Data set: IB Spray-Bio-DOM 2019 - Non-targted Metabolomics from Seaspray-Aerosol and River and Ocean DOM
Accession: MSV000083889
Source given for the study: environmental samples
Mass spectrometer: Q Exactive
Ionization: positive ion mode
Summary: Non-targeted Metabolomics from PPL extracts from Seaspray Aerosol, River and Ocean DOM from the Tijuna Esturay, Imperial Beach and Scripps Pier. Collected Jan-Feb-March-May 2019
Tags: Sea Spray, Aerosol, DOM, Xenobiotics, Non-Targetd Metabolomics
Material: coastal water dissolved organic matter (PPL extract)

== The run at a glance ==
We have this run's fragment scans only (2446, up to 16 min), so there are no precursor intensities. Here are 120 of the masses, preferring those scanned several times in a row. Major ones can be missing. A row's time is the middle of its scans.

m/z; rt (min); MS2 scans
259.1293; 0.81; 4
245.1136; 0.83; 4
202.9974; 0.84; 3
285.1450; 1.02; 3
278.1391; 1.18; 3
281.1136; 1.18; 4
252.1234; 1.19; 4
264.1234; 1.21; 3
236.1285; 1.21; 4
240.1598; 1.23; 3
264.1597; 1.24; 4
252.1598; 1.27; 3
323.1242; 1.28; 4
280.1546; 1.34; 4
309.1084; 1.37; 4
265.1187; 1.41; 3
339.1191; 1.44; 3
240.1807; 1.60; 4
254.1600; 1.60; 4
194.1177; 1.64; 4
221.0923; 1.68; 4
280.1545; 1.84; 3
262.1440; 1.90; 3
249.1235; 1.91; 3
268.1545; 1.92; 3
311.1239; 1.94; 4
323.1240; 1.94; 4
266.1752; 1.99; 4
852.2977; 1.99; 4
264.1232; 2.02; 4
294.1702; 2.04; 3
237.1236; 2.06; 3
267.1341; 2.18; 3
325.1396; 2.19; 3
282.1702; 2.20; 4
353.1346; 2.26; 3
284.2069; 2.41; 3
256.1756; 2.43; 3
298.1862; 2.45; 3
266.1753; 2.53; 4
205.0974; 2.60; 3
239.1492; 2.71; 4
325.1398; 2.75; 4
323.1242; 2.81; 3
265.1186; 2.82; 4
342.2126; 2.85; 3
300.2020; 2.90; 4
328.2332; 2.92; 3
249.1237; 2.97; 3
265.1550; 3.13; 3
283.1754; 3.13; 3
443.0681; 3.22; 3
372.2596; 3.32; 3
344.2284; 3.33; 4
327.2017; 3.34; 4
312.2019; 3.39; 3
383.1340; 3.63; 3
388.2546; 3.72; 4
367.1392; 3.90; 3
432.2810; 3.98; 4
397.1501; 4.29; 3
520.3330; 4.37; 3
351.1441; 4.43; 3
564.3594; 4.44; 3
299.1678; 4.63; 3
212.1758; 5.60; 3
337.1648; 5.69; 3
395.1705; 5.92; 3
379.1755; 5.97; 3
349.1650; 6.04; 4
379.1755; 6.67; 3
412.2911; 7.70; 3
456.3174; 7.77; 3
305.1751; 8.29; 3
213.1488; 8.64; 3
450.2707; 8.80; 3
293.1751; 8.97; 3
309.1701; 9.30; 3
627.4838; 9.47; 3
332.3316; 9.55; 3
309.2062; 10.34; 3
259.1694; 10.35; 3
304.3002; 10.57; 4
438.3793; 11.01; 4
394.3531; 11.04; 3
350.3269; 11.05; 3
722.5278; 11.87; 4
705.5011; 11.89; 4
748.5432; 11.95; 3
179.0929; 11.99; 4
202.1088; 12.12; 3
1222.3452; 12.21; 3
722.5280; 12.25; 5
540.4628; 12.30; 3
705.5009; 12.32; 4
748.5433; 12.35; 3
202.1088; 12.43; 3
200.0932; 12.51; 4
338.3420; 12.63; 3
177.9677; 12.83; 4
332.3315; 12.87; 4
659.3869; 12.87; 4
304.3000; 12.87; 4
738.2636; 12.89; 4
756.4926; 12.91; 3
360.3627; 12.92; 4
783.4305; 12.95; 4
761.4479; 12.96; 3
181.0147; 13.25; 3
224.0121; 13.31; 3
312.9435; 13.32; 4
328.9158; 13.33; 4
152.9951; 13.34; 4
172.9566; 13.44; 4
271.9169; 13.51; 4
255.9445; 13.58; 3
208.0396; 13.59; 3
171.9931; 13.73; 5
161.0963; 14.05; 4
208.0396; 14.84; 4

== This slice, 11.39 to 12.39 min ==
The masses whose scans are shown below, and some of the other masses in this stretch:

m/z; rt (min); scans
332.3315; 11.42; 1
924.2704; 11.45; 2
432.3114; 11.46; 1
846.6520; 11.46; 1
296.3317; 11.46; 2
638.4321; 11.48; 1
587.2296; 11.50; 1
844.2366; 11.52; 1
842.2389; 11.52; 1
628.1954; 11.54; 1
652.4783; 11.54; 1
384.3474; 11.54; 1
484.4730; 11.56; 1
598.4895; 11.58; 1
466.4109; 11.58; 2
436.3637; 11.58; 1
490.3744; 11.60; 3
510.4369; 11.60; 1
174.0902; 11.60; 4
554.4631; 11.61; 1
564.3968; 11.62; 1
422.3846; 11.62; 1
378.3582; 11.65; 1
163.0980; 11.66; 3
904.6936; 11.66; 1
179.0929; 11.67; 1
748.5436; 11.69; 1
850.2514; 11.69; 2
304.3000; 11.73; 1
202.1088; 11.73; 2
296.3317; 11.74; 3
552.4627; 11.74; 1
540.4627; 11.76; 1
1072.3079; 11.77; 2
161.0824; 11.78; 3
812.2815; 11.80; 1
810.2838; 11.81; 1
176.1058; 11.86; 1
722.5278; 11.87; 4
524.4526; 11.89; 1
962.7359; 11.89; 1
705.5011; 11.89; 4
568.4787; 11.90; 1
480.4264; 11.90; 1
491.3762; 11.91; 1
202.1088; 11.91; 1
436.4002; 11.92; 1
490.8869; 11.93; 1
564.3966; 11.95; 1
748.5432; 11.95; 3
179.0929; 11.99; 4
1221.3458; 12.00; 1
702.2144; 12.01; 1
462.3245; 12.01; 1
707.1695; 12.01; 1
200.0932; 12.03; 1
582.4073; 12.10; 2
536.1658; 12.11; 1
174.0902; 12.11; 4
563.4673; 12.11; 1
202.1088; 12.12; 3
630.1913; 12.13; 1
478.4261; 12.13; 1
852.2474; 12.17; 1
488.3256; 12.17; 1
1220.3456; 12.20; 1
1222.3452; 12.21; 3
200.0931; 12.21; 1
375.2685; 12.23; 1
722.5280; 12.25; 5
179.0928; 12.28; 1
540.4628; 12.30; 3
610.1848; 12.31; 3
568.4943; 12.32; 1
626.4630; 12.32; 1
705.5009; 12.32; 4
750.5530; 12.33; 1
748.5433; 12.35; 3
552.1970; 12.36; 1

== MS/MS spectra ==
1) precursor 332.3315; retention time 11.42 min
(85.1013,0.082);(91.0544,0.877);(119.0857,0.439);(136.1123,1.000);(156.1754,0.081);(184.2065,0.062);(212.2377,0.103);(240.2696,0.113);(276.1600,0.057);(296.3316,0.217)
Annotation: Composition C23H42N+; not identified further. Class: Benzene and substituted derivatives.
Peak assignments:
  85.1013 C6H13+
  91.0544 C7H7+
  119.0857 C9H11+
  136.1123 C9H14N+
  156.1754 C10H22N+
  184.2065 C12H26N+
  212.2377 C14H30N+
  240.2696 C16H34N+

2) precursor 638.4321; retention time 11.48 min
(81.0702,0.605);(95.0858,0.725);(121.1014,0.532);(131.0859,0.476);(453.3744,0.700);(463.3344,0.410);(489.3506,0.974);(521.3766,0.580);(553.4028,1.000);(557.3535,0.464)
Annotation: Fragments with one fitting formula: 131.0859 C10H11+, 121.1014 C9H13+, 95.0858 C7H11+, 81.0702 C6H9+. Formula: undetermined. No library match.

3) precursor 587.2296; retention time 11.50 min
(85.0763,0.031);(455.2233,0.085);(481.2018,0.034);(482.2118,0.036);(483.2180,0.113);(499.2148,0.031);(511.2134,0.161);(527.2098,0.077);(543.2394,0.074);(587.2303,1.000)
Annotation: C35H31N4O5+; most likely C35H30N4O5 as [M+H]+. No structure assigned. Class: Tetrapyrroles and derivatives.
Peak assignments:
  85.0763 C4H9N2+
  482.2118 C34H28NO2+
  511.2134 C33H27N4O2+
  543.2394 C34H31N4O3+
  587.2303 precursor
Ranked candidates for C35H30N4O5 [M+H]+:
  44% C=CC1=C(C)c2cc3[nH]c(c(C=CC(=O)O)c3C)c3c4nc(cc5[nH]c(cc1n2)c(C)c5C=C)C(C)=C4C(=O)C3C(=O)OC
  56% something else

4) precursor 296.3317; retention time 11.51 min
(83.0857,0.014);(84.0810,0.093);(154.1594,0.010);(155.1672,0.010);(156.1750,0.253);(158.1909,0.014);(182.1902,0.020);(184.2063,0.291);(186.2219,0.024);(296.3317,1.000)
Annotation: C20H42N+; most likely C20H42N as [M]+. No structure assigned.
Peak assignments:
  83.0857 C6H11+
  84.0810 C5H10N+
  156.1750 C10H22N+
  158.1909 C10H24N+
  182.1902 C12H24N+
  184.2063 C12H26N+
  186.2219 C12H28N+
  296.3317 precursor

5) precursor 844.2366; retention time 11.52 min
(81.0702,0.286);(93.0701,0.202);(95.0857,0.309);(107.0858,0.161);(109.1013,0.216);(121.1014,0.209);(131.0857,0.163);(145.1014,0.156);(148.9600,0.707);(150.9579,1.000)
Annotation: Fragments with one fitting formula: 145.1014 C11H13+, 131.0857 C10H11+, 121.1014 C9H13+, 109.1013 C8H13+, 107.0858 C8H11+, 95.0857 C7H11+, 93.0701 C7H9+, 81.0702 C6H9+. Formula: undetermined. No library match.

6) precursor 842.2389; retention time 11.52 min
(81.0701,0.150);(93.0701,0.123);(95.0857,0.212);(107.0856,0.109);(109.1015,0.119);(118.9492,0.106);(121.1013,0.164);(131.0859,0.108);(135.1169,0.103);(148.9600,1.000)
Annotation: Fragments with one fitting formula: 135.1169 C10H15+, 131.0859 C10H11+, 121.1013 C9H13+, 109.1015 C8H13+, 107.0856 C8H11+, 95.0857 C7H11+, 93.0701 C7H9+, 81.0701 C6H9+. Formula: undetermined. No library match.

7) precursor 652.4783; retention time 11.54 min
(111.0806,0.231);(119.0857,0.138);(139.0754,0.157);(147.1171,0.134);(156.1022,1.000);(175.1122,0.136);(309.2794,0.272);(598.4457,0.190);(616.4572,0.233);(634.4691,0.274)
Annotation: Composition C37H66NO8+; not identified further.
Peak assignments:
  111.0806 C7H11O+
  119.0857 C9H11+
  139.0754 C8H11O2+
  147.1171 C11H15+
  156.1022 C8H14NO2+
  175.1122 C12H15O+
  309.2794 C20H37O2+
  598.4457 C37H60NO5+
  616.4572 C37H62NO6+
  634.4691 C37H64NO7+

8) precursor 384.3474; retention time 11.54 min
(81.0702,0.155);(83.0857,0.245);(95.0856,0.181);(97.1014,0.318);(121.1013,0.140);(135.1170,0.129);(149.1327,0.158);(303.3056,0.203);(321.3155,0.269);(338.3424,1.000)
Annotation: C23H46NO3+; most likely C23H45NO3 as [M+H]+. No structure assigned.
Peak assignments:
  81.0702 C6H9+
  83.0857 C6H11+
  95.0856 C7H11+
  97.1014 C7H13+
  121.1013 C9H13+
  135.1170 C10H15+
  149.1327 C11H17+
  303.3056 C22H39+
  321.3155 C22H41O+
  338.3424 C22H44NO+
Ranked candidates for C23H45NO3 [M+H]+:
  14% 23-amino-23-oxotricosanoic acid, NC(=O)CCCCCCCCCCCCCCCCCCCCCC(=O)O
  86% something else

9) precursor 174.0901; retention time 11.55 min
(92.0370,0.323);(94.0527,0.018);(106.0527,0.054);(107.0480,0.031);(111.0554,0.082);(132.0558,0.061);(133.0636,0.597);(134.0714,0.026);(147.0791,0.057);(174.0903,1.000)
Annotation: Fragments with one fitting formula: 132.0558 C7H6N3+. Formula: undetermined. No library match.

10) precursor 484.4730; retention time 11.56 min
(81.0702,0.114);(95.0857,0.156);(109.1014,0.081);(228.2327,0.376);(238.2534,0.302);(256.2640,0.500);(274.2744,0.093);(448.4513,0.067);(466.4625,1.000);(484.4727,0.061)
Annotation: Likely the lipid Cer 30:0;O2 (C30H61NO3, [M+H]+).
Peak assignments:
  81.0702 C6H9+
  95.0857 C7H11+
  109.1014 C8H13+
  228.2327 C14H30NO+
  238.2534 C16H32N+
  256.2640 C16H34NO+
  274.2744 C16H36NO2+
  448.4513 C30H58NO+
  466.4625 C30H60NO2+
  484.4727 precursor

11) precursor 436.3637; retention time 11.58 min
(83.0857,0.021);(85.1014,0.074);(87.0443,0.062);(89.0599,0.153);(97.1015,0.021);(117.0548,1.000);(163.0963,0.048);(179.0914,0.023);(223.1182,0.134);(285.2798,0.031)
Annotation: C23H50NO6+; most likely C23H46O6 as [M+NH4]+. No structure assigned.
Peak assignments:
  85.1014 C6H13+
  87.0443 C4H7O2+
  117.0548 C5H9O3+
  163.0963 C7H15O4+
  223.1182 C9H19O6+
Ranked candidates for C23H46O6 [M+NH4]+:
  20% CCCCCCCCCCCCCCOCCOCCOCCOCC(=O)OC (in silico)
  80% something else

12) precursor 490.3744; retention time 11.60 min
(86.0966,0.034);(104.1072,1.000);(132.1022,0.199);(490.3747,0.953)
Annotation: Likely LDGCC 16:0, CCCCCCCCCCCCCCCC(=O)OCC(O)COC(OCC[N+](C)(C)C)C(=O)[O-] or a close isomer (C26H51NO7, [M+H]+).
Peak assignments:
  104.1072 C5H14NO+
  132.1022 C6H14NO2+
  490.3747 precursor

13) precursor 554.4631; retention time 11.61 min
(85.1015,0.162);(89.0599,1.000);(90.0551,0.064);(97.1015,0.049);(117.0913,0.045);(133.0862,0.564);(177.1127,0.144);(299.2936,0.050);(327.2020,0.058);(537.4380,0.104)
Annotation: C29H64NO8+; most likely C29H60O8 as [M+NH4]+. No structure assigned. Class: Organooxygen compounds.
Peak assignments:
  85.1015 C6H13+
  97.1015 C7H13+
  117.0913 C6H13O2+
  327.2020 C14H31O8+
  537.4380 C29H61O8+
Ranked candidates for C29H60O8 [M+NH4]+:
  48% CCCCCCCCCCCCCCCOCCOCCOCCOCCOCCOCCOCCO
  52% something else

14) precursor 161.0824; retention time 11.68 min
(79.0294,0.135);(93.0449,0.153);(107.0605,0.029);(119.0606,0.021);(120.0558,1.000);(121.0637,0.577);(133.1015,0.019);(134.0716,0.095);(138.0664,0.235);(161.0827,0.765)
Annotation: Composition C8H9N4+; not identified further.
Peak assignments:
  79.0294 C4H3N2+
  93.0449 C5H5N2+
  120.0558 C6H6N3+
  121.0637 C6H7N3+•
  134.0716 C7H8N3+
  161.0827 precursor

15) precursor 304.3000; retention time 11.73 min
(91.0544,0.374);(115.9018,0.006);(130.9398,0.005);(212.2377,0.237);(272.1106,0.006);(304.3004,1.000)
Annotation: Composition C21H38N+; not identified further. Class: Benzene and substituted derivatives.
Peak assignments:
  91.0544 C7H7+
  212.2377 C14H30N+
  304.3004 precursor

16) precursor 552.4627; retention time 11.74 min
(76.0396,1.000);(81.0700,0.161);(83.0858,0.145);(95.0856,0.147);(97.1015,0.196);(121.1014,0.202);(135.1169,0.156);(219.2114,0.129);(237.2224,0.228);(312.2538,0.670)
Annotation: Composition C33H62NO5+; not identified further. Class: Carboxylic acids and derivatives.
Peak assignments:
  76.0396 C2H6NO2+
  81.0700 C6H9+
  83.0858 C6H11+
  95.0856 C7H11+
  97.1015 C7H13+
  121.1014 C9H13+
  135.1169 C10H15+
  219.2114 C16H27+
  237.2224 C16H29O+
  312.2538 C18H34NO3+

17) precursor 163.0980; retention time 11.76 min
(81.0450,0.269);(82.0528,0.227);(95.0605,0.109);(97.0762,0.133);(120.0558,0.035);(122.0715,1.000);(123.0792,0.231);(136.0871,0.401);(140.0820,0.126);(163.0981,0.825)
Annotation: Composition C8H11N4+; not identified further.
Peak assignments:
  81.0450 C4H5N2+
  95.0605 C5H7N2+
  97.0762 C5H9N2+
  122.0715 C6H8N3+
  123.0792 C6H9N3+•
  136.0871 C7H10N3+
  163.0981 precursor

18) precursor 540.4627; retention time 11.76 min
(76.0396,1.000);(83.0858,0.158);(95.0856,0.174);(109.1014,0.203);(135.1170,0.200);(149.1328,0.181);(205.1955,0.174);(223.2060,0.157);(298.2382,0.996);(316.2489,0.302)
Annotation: Composition C32H62NO5+; not identified further. Class: Carboxylic acids and derivatives.
Peak assignments:
  76.0396 C2H6NO2+
  83.0858 C6H11+
  95.0856 C7H11+
  109.1014 C8H13+
  135.1170 C10H15+
  149.1328 C11H17+
  205.1955 C15H25+
  223.2060 C15H27O+
  298.2382 C17H32NO3+
  316.2489 C17H34NO4+

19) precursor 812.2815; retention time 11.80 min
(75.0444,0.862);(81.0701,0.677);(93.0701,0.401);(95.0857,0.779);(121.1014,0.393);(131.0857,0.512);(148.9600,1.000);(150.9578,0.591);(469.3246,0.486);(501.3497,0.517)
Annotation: Fragments with one fitting formula: 131.0857 C10H11+, 121.1014 C9H13+, 95.0857 C7H11+, 93.0701 C7H9+, 81.0701 C6H9+, 75.0444 C3H7O2+. Formula: undetermined. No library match.

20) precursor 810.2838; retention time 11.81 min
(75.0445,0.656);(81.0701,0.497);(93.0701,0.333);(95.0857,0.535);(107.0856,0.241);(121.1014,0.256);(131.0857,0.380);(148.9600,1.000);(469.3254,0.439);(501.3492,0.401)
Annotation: Fragments with one fitting formula: 131.0857 C10H11+, 121.1014 C9H13+, 107.0856 C8H11+, 95.0857 C7H11+, 93.0701 C7H9+, 81.0701 C6H9+, 75.0445 C3H7O2+. Formula: undetermined. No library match.

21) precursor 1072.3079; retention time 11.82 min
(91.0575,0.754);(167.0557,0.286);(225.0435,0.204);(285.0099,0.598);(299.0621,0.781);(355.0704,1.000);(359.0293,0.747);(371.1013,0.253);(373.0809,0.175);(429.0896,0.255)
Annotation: Likely siloxane background ion.

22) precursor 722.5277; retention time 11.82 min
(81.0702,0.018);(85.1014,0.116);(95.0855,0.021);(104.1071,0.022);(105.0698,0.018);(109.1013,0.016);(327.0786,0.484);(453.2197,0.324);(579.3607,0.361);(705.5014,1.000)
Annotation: Ion formula probably C45H73NO4P+.
Peak assignments:
  85.1014 C6H13+
  327.0786 C18H16O4P+
  453.2197 C27H34O4P+
  579.3607 C36H52O4P+
  705.5014 C45H70O4P+
Ranked candidates for C45H69O4P [M+NH4]+:
  20% tris(4-nonylphenyl) phosphate, CCCCCCCCCc1ccc(OP(=O)(Oc2ccc(CCCCCCCCC)cc2)Oc2ccc(CCCCCCCCC)cc2)cc1
  5% tris(2-nonylphenyl) phosphate, CCCCCCCCCc1ccccc1OP(=O)(Oc1ccccc1CCCCCCCCC)Oc1ccccc1CCCCCCCCC
  3% (3-nonylphenyl) bis(4-nonylphenyl) phosphate, CCCCCCCCCc1ccc(OP(=O)(Oc2ccc(CCCCCCCCC)cc2)Oc2cccc(CCCCCCCCC)c2)cc1
  3% CC(C)CCCCCCc1ccc(OP(=O)(Oc2ccc(CCCCCCC(C)C)cc2)Oc2ccc(CCCCCCC(C)C)cc2)cc1 (in silico)
  69% something else

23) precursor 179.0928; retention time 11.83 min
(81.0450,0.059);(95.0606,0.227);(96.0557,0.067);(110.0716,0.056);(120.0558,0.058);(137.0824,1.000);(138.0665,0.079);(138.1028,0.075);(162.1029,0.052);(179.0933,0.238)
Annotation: Composition C8H11N4O+; not identified further.
Peak assignments:
  81.0450 C4H5N2+
  95.0606 C5H7N2+
  96.0557 C4H6N3+
  110.0716 C5H8N3+
  120.0558 C6H6N3+
  137.0824 C6H9N4+
  138.0665 C6H8N3O+
  179.0933 precursor

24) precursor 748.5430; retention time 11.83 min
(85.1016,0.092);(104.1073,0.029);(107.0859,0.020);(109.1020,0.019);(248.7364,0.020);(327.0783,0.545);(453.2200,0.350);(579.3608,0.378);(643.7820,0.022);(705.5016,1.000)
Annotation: Fragments with one fitting formula: 85.1016 C6H13+. Candidate ion formulas, none certain: C47H75NO4P+, score 0.21. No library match.

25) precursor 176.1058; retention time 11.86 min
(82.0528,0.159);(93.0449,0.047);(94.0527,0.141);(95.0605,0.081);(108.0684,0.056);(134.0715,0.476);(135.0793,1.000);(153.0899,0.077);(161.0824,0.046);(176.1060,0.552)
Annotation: Fragments with one fitting formula: 134.0715 C7H8N3+. Formula: undetermined. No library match.

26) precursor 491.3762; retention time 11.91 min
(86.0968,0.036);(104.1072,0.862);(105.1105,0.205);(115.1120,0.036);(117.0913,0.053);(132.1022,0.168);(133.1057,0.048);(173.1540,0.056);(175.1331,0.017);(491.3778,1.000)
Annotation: [M+H]+ of C26H51NO7; a weak lead is LDGCC 16:0, CCCCCCCCCCCCCCCC(=O)OCC(O)COC(OCC[N+](C)(C)C)C(=O)[O-] or something close to it. The selected precursor is its M+1 isotope peak.

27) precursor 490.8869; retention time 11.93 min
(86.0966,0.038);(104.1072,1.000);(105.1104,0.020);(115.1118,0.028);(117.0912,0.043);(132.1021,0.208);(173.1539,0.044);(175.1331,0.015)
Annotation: Fragments with one fitting formula: 132.1021 C6H14NO2+, 104.1072 C5H14NO+. Possible markers: 104.1072 (choline). Formula: undetermined. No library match.

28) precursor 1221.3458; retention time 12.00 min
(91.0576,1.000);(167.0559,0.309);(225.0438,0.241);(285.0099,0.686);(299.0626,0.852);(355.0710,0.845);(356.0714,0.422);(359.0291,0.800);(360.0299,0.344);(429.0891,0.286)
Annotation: Likely siloxane background ion.

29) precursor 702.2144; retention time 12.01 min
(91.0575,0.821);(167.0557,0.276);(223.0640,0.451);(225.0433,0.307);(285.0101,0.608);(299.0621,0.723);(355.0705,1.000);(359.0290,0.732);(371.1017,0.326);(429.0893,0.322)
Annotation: Likely siloxane background ion.

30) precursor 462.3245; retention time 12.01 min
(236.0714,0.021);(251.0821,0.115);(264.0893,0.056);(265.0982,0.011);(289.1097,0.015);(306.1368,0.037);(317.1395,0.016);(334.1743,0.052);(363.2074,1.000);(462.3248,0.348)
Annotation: Candidate ion formulas, none certain: C24H48NO5S+, score 0.17. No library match.

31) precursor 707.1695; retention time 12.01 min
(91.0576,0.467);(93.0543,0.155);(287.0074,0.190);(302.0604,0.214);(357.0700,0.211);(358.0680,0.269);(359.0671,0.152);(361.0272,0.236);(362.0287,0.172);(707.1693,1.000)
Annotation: Fragments with one fitting formula: 93.0543 C3H9O3+. Candidate ion formulas, none certain: C30H35N4O12S2+, score 0.09. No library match.

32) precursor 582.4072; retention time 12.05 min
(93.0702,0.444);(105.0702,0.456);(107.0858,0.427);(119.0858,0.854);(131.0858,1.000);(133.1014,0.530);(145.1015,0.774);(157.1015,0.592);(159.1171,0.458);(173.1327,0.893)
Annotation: Fragments with one fitting formula: 173.1327 C13H17+, 159.1171 C12H15+, 157.1015 C12H13+, 145.1015 C11H13+, 133.1014 C10H13+, 131.0858 C10H11+, 119.0858 C9H11+, 107.0858 C8H11+, 105.0702 C8H9+, 93.0702 C7H9+. Candidate ion formulas, none certain: C36H57NO3P+, score 0.10. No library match.

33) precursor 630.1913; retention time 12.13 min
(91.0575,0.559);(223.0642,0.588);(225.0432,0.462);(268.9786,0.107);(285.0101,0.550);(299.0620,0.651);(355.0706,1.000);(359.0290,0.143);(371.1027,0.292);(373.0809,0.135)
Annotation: Likely siloxane background ion.

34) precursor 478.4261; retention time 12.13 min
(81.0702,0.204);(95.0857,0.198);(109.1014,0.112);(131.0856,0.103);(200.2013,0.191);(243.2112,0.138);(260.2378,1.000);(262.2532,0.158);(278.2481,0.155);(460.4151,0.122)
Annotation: Tentatively the lipid Cer 30:3;O2 (C30H55NO3, [M+H]+).
Peak assignments:
  81.0702 C6H9+
  95.0857 C7H11+
  109.1014 C8H13+
  131.0856 C10H11+
  200.2013 C12H26NO+
  243.2112 C18H27+
  260.2378 C18H30N+
  262.2532 C18H32N+
  278.2481 C18H32NO+
  460.4151 C30H54NO2+

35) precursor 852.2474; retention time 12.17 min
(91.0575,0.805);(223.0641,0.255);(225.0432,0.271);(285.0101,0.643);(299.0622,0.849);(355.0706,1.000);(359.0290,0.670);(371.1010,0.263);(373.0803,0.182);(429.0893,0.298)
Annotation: Likely siloxane background ion.

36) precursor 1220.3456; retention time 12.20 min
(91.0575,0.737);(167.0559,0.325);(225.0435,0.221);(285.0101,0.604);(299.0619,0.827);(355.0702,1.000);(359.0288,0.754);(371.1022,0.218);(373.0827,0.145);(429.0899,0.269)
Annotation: Likely siloxane background ion.

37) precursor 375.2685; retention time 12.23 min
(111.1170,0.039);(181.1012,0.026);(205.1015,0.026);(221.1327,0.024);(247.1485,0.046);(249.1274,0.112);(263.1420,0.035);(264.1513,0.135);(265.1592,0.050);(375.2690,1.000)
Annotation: Ion formula probably C27H35O+.
Peak assignments:
  111.1170 C8H15+
  181.1012 C14H13+
  205.1015 C16H13+
  221.1327 C17H17+
  247.1485 C19H19+
  249.1274 C18H17O+
  264.1513 C19H20O+•
  265.1592 C19H21O+
  375.2690 precursor

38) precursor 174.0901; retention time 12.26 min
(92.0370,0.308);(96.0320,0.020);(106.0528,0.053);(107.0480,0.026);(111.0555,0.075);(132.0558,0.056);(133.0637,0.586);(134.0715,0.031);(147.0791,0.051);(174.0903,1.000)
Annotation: Fragments with one fitting formula: 134.0715 C7H8N3+, 132.0558 C7H6N3+. Formula: undetermined. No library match.

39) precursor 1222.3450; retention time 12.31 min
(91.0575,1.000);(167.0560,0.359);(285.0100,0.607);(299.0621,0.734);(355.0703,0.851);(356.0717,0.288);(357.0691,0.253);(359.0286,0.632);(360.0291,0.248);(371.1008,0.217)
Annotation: Likely siloxane background ion.

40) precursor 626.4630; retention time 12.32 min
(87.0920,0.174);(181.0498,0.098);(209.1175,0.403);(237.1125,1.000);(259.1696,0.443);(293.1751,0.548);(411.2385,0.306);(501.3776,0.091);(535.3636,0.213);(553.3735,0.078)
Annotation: Ion formula probably C35H64NO8+.
Peak assignments:
  181.0498 C9H9O4+
  209.1175 C12H17O3+
  237.1125 C13H17O4+
  259.1696 C17H23O2+
  293.1751 C17H25O4+
  411.2385 C22H35O7+
  501.3776 C28H53O7+
  553.3735 C31H53O8+

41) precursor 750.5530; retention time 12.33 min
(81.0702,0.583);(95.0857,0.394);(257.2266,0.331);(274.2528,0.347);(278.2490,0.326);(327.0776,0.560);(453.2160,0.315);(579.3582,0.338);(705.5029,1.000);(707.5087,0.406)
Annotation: Ion formula probably C43H76NO9+. A better scan would help confirm this.
Peak assignments:
  81.0702 C6H9+
  95.0857 C7H11+
  257.2266 C19H29+
  274.2528 C19H32N+
  278.2490 C18H32NO+
  707.5087 C41H71O9+

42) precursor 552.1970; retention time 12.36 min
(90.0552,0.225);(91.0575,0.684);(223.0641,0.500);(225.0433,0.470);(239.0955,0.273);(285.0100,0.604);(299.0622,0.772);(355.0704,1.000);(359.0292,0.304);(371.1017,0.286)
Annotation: Likely siloxane background ion.

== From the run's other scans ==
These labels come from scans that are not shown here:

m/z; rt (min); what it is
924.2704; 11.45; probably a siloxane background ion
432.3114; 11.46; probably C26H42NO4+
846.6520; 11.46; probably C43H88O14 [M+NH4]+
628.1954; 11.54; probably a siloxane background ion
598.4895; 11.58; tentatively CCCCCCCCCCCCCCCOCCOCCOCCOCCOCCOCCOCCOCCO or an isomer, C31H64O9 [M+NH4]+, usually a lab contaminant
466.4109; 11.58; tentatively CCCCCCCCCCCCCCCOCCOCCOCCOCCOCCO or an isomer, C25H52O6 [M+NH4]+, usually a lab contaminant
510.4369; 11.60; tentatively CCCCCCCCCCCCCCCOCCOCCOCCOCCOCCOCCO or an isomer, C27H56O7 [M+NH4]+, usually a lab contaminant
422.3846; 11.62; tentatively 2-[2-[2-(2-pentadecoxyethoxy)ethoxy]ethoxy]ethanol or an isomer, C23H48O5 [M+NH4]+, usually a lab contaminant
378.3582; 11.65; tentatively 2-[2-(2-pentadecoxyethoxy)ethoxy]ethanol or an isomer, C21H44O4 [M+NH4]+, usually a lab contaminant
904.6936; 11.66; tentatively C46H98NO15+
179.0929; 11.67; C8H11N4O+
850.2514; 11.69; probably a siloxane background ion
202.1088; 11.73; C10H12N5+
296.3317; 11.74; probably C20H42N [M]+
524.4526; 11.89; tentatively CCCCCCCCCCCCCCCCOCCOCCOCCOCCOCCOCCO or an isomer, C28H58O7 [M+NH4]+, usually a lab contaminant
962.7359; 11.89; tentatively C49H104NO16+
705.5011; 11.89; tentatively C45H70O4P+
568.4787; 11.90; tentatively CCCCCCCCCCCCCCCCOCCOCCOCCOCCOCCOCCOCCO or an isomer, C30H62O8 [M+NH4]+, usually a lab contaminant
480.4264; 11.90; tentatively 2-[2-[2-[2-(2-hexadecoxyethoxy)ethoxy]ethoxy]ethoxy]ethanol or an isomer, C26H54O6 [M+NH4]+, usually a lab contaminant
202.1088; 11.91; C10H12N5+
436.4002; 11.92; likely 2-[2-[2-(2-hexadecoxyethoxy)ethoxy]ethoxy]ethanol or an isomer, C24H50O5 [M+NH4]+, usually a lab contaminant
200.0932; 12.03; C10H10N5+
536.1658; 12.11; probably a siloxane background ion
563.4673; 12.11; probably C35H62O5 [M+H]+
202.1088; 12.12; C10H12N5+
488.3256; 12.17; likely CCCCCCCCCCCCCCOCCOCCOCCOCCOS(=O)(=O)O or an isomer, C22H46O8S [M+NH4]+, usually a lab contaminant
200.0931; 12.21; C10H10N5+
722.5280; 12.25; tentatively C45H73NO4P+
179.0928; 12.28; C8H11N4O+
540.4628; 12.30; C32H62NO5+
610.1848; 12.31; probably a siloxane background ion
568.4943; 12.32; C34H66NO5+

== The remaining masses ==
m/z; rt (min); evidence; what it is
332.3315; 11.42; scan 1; C23H42N+
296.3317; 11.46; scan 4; probably C20H42N [M]+
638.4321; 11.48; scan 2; unlabelled
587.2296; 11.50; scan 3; probably C35H30N4O5 [M+H]+
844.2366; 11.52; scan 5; unlabelled
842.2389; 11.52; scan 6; unlabelled
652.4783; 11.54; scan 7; C37H66NO8+
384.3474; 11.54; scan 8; probably C23H45NO3 [M+H]+
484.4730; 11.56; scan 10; likely Cer 30:0;O2, C30H61NO3 [M+H]+
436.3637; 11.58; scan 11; probably C23H46O6 [M+NH4]+
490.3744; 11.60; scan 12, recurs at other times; likely LDGCC 16:0 or an isomer, C26H51NO7 [M+H]+ (perhaps background, or a peak's tail)
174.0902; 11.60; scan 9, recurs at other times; unlabelled (perhaps background, or a peak's tail)
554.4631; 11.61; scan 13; probably C29H60O8 [M+NH4]+, in a PEG-type series, so probably a contaminant
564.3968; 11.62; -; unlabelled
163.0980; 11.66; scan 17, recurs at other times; C8H11N4+ (perhaps background, or a peak's tail)
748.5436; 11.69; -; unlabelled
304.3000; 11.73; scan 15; C21H38N+
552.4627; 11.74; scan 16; C33H62NO5+
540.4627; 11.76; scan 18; C32H62NO5+
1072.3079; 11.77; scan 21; probably a siloxane background ion
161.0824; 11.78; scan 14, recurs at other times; C8H9N4+ (perhaps background, or a peak's tail)
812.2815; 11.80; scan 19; unlabelled
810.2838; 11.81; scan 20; unlabelled
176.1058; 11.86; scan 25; unlabelled
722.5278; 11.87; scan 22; tentatively C45H73NO4P+
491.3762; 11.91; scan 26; perhaps an isotope peak of C26H52NO7+
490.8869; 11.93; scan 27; unlabelled
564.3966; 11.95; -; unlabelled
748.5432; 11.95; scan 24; unlabelled
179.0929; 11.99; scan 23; C8H11N4O+
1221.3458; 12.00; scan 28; probably a siloxane background ion
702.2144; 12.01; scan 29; probably a siloxane background ion
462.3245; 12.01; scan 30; unlabelled
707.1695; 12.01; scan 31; unlabelled
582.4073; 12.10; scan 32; unlabelled
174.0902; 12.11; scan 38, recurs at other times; unlabelled (perhaps background, or a peak's tail)
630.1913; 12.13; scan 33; probably a siloxane background ion
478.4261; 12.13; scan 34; tentatively Cer 30:3;O2, C30H55NO3 [M+H]+
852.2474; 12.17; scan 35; probably a siloxane background ion
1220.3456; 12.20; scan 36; probably a siloxane background ion
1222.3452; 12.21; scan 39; probably a siloxane background ion
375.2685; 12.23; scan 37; tentatively C27H35O+
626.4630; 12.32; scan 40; tentatively C35H64NO8+
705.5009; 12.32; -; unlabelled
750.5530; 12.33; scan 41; tentatively C43H76NO9+
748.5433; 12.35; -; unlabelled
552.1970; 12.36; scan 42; probably a siloxane background ion